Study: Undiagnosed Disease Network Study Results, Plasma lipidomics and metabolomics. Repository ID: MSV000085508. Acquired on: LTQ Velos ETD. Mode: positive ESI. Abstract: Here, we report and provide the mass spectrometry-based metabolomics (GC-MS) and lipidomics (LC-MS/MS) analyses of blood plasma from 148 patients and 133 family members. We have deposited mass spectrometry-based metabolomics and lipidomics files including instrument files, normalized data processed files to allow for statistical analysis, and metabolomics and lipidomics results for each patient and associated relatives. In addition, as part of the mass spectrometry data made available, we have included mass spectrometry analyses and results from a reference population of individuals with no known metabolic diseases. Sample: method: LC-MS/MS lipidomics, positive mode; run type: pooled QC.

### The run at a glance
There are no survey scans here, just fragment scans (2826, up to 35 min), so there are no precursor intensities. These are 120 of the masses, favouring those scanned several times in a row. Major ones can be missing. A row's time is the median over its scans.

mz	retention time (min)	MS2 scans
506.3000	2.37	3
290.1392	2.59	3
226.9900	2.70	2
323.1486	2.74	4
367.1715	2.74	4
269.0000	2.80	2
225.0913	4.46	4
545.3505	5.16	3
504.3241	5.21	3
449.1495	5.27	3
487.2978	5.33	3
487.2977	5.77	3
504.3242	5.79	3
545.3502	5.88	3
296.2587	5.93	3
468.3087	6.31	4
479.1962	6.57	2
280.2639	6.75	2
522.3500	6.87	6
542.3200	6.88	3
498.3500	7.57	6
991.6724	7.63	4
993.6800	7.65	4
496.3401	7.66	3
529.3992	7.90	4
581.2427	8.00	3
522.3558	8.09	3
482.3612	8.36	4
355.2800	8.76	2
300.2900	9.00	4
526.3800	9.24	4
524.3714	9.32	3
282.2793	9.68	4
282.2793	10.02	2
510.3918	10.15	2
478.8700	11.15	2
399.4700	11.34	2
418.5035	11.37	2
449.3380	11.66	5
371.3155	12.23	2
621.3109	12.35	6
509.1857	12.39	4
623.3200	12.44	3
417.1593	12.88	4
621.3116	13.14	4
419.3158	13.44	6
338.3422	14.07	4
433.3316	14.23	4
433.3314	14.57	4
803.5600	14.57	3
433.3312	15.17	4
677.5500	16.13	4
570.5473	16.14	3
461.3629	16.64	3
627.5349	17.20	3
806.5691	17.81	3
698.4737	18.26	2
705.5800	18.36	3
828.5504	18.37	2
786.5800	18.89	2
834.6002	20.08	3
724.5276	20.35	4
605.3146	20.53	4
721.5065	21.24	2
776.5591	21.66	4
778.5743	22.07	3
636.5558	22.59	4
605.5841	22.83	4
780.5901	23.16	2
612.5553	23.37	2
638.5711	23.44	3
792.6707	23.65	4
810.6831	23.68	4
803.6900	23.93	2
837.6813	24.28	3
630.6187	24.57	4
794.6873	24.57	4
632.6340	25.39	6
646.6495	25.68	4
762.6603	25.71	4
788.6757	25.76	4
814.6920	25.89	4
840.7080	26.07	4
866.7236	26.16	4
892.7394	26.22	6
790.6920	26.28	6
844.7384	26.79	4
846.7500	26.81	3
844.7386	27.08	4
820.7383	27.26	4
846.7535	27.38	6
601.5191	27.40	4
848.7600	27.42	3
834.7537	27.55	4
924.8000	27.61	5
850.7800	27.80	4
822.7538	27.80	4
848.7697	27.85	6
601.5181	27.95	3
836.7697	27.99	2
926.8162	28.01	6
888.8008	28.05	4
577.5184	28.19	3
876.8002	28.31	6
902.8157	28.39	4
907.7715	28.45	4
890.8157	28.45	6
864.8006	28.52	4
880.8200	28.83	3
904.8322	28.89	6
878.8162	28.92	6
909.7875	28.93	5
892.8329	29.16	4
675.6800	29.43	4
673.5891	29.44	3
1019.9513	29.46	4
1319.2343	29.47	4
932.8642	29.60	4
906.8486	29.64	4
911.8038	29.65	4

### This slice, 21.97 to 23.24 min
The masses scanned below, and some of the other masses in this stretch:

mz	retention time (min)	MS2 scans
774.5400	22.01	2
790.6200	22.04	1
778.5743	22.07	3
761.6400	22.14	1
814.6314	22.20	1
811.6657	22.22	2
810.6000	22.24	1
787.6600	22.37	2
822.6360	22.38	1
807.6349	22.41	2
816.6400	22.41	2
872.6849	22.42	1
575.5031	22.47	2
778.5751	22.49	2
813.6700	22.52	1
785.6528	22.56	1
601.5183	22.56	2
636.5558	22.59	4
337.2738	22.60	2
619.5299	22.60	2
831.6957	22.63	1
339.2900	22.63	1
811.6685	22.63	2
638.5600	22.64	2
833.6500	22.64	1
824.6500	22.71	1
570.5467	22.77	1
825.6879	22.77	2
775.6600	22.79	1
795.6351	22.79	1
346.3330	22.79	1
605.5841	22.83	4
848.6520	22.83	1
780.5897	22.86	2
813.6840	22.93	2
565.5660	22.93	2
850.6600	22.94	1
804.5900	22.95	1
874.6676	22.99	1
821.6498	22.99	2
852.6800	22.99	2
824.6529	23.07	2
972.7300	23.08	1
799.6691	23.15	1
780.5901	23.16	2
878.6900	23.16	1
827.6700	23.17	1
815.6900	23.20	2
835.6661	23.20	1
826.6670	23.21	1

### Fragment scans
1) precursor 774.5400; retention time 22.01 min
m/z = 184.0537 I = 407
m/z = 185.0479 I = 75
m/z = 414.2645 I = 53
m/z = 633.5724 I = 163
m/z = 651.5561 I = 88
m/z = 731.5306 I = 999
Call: Ion formula probably C43H78NNaO7P+. This scan alone may not settle the call.

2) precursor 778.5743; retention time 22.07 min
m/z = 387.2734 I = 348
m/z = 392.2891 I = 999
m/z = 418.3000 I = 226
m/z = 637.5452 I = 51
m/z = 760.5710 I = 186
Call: Ion formula probably C45H81NO7P+.

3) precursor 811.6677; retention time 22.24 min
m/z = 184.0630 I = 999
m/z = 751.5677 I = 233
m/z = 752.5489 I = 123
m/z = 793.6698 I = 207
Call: A weak lead: SM 42:3;O2, C47H91N2O6P, [M+H]+. Another ion of the same compound would help confirm this.

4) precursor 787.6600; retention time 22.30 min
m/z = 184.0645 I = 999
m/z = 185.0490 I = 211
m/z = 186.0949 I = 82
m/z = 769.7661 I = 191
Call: A weak lead: SM 40:2;O2, C45H89N2O6P, [M+H]+. The selected precursor is its M+2 isotope peak.

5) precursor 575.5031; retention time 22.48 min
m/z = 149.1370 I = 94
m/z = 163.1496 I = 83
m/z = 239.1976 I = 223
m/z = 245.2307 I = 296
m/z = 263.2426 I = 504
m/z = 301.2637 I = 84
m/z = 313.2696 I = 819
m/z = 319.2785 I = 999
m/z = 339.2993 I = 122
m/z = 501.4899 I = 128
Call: Ion formula probably C37H67O4+.

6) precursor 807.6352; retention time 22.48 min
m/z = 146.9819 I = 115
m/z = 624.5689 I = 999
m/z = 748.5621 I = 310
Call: A weak lead: SM 40:2;O2, C45H89N2O6P, [M+Na]+.

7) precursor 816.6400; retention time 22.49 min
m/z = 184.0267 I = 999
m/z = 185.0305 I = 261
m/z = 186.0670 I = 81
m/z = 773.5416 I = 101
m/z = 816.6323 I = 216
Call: Ion formula probably C46H89NO8P+. The selected precursor is its M+2 isotope peak.

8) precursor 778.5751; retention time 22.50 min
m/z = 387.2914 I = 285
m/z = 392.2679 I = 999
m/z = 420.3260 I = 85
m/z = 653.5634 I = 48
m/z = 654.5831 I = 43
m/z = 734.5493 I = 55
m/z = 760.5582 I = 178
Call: Ion formula probably C45H81NO7P+.

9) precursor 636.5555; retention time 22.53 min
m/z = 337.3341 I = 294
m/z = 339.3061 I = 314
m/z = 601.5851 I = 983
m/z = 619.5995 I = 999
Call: Likely inorganic or metal-containing ion.

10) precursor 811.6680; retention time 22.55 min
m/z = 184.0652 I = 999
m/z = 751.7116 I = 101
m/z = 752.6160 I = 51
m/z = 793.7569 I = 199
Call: A weak lead: SM 42:3;O2, C47H91N2O6P, [M+H]+. This scan alone may not settle the call.

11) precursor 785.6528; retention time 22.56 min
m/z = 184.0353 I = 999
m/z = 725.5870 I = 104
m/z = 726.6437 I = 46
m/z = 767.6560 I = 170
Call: Ion formula probably C45H90N2O6P+.

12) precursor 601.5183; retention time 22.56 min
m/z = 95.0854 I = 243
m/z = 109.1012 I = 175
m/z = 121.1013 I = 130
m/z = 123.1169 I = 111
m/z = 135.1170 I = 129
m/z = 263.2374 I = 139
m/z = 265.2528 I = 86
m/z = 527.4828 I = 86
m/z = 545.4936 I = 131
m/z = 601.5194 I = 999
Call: Ion formula probably C39H69O4+.

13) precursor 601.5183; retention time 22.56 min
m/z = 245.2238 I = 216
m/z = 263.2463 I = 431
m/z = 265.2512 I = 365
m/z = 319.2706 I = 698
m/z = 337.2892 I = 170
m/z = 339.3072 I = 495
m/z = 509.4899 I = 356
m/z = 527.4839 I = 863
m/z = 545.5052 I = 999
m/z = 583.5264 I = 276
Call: Ion formula probably C39H69O4+.

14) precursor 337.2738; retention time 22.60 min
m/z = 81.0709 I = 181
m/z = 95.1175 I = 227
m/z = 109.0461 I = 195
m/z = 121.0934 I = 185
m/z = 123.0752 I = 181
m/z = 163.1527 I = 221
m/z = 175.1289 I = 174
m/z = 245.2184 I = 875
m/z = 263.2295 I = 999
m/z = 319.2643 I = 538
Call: Ion formula probably C21H37O3+.

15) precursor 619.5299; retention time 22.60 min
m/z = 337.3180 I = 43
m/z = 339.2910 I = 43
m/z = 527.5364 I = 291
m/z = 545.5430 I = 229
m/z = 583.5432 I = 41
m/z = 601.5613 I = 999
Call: Likely inorganic or metal-containing ion.

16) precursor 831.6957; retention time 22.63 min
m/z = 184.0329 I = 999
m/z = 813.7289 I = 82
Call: Ion formula probably C47H96N2O7P+. This scan alone may not settle the call.

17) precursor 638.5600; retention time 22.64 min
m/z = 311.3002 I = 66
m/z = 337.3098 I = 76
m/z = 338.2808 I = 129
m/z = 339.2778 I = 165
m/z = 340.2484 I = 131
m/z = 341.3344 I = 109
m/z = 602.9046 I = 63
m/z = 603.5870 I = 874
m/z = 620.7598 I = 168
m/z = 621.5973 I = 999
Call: Likely inorganic or metal-containing ion. This scan alone may not settle the call.

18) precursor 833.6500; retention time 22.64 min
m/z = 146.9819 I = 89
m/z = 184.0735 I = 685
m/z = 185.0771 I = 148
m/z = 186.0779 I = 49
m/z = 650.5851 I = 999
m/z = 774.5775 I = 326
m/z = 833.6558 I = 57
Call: Elutes with scan 10, and together they fit one molecule, C47H91N2O6P, as [M+H]+ there and [M+Na]+ here. [M+Na]+ of SM 42:3;O2, C47H91N2O6P.

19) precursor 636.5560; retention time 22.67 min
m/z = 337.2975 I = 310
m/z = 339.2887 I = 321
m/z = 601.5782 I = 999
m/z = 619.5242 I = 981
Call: Likely inorganic or metal-containing ion.

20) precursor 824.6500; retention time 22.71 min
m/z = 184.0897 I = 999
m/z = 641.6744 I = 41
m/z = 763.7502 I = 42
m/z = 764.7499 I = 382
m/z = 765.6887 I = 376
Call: Ion formula probably C48H91NO7P+. This scan alone may not settle the call.

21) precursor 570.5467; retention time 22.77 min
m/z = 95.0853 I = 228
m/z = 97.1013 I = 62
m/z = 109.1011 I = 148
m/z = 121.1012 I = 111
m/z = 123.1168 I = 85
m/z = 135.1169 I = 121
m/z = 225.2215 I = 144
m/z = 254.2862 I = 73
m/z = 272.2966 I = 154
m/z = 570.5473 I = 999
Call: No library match. No formula scored well. Small ions: 135.1169 C10H15+, 123.1168 C9H15+, 121.1012 C9H13+, 109.1011 C8H13+, 95.0853 C7H11+.

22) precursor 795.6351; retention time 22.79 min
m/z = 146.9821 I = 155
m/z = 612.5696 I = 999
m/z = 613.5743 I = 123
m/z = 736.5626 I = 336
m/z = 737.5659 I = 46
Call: Ion C44H89N2NaO6P+, likely [M+Na]+ of C44H89N2O6P; structure open.

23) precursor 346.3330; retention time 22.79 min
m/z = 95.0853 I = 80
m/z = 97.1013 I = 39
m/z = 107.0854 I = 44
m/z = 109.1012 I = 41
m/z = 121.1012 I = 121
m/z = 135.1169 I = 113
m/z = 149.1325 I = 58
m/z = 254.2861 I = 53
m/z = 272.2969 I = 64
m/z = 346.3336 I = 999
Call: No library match. Candidate ion formulas, none certain: C20H44NO3+ 0.15. Small ions: 135.1169 C10H15+, 121.1012 C9H13+, 109.1012 C8H13+, 107.0854 C8H11+, 95.0853 C7H11+.

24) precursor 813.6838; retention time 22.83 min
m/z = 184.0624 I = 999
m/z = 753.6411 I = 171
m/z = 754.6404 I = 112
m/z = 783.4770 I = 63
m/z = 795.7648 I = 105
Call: Ion formula probably C47H94N2O6P+. This scan alone may not settle the call.

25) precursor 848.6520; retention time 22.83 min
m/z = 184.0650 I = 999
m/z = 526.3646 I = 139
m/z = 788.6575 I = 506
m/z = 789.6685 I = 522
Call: Ion C50H91NO7P+, likely [M+H]+ of C50H90NO7P; structure open. This scan alone may not settle the call.

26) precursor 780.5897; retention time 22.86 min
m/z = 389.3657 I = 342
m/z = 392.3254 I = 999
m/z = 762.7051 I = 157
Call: The ion is C45H83NO7P+. This scan alone may not settle the call.

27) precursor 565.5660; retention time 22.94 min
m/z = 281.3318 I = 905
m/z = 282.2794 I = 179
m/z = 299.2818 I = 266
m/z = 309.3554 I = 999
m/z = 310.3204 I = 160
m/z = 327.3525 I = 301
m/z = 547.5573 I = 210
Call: The ion is C36H73N2O2+. This scan alone may not settle the call. Some main peaks are unassigned, so the spectrum may be mixed.

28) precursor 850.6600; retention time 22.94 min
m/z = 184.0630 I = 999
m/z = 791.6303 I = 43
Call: Ion formula probably C50H91NO7P+. The selected precursor is its M+2 isotope peak.

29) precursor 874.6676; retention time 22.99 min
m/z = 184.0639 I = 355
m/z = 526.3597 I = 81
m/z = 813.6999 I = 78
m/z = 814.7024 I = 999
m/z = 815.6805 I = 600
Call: Ion formula probably C52H93NO7P+. This scan alone may not settle the call.

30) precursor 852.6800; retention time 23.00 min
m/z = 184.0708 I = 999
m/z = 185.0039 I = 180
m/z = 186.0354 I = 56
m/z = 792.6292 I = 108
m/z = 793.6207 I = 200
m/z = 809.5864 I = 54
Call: The ion is C50H95NO7P+. This scan alone may not settle the call.

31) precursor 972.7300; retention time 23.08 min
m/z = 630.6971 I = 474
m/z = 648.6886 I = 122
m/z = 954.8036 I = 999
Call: Ion formula probably C54H102NO13+. This scan alone may not settle the call. Some main peaks are unassigned, so the spectrum may be mixed.

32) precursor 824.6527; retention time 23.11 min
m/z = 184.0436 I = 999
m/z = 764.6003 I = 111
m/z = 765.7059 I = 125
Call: Ion formula probably C48H91NO7P+.

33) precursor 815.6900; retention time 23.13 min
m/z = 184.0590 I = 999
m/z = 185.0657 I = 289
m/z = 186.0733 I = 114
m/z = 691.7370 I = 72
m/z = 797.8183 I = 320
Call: Ion formula probably C47H94N2O6P+. The selected precursor is its M+2 isotope peak.

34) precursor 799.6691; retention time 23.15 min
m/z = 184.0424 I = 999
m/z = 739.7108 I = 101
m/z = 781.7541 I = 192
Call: Ion formula probably C46H92N2O6P+. This scan alone may not settle the call.

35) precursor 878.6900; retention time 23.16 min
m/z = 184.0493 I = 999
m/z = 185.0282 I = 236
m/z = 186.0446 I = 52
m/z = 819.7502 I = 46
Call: Ion formula probably C52H95NO7P+. The selected precursor is its M+2 isotope peak.

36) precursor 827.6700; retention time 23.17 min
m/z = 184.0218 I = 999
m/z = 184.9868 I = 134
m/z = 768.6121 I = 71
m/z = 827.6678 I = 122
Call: Ion formula probably C48H93NO7P+. The selected precursor is its M+1 isotope peak.

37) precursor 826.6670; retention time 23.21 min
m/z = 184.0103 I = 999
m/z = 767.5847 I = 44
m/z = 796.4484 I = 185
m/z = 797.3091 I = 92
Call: Ion formula probably C48H93NO7P+. This scan alone may not settle the call. Some main peaks are unassigned, so the spectrum may be mixed.

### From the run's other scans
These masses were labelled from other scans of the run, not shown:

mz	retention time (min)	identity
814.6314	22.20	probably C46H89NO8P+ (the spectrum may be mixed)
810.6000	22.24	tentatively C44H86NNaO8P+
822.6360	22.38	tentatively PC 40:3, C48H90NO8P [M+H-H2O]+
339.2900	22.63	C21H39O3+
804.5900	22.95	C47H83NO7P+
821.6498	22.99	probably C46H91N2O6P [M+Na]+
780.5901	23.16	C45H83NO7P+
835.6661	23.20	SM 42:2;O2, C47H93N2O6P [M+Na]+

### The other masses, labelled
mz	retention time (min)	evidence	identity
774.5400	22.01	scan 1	tentatively C43H78NNaO7P+
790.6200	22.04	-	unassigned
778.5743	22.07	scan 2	tentatively C45H81NO7P+
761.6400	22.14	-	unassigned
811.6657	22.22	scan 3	tentatively SM 42:3;O2, C47H91N2O6P [M+H]+
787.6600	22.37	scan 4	perhaps an isotope peak of C45H90N2O6P+
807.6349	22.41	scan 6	tentatively SM 40:2;O2, C45H89N2O6P [M+Na]+
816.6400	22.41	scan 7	perhaps an isotope peak of C46H89NO8P+
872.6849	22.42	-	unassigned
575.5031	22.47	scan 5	tentatively C37H67O4+
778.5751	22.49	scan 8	tentatively C45H81NO7P+
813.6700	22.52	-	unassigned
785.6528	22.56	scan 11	tentatively C45H90N2O6P+
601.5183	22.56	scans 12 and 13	tentatively C39H69O4+
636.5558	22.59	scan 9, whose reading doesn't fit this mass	unassigned
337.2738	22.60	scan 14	tentatively C21H37O3+
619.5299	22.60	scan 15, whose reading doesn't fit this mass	unassigned
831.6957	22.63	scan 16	tentatively C47H96N2O7P+
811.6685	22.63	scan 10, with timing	probably [M+H]+ of the molecule that gives 833.6500 (SM 42:3;O2)
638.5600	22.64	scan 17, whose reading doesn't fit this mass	unassigned
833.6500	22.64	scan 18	SM 42:3;O2, C47H91N2O6P [M+Na]+
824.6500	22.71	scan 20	tentatively C48H91NO7P+
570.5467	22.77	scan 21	unassigned
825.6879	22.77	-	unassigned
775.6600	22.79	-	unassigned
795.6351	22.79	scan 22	probably C44H89N2O6P [M+Na]+
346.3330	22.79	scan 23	unassigned
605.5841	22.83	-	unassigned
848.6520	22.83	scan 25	probably C50H90NO7P [M+H]+
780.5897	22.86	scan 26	probably C45H83NO7P+
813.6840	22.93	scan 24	tentatively C47H94N2O6P+
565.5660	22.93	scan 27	probably C36H73N2O2+ (the spectrum may be mixed)
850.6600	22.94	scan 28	perhaps an isotope peak of C50H91NO7P+
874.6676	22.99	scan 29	tentatively C52H93NO7P+
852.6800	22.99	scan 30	probably C50H95NO7P+
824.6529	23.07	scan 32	tentatively C48H91NO7P+
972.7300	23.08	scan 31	tentatively C54H102NO13+ (the spectrum may be mixed)
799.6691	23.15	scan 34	tentatively C46H92N2O6P+
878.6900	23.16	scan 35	perhaps an isotope peak of C52H95NO7P+
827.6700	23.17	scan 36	perhaps an isotope peak of C48H93NO7P+
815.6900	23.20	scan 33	perhaps an isotope peak of C47H94N2O6P+
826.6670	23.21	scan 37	tentatively C48H93NO7P+ (the spectrum may be mixed)

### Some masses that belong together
- At 22.64 min, 2 masses probably come from one molecule, SM 42:3;O2 (C47H91N2O6P): 833.6500 [M+Na]+ and 811.6685 [M+H]+.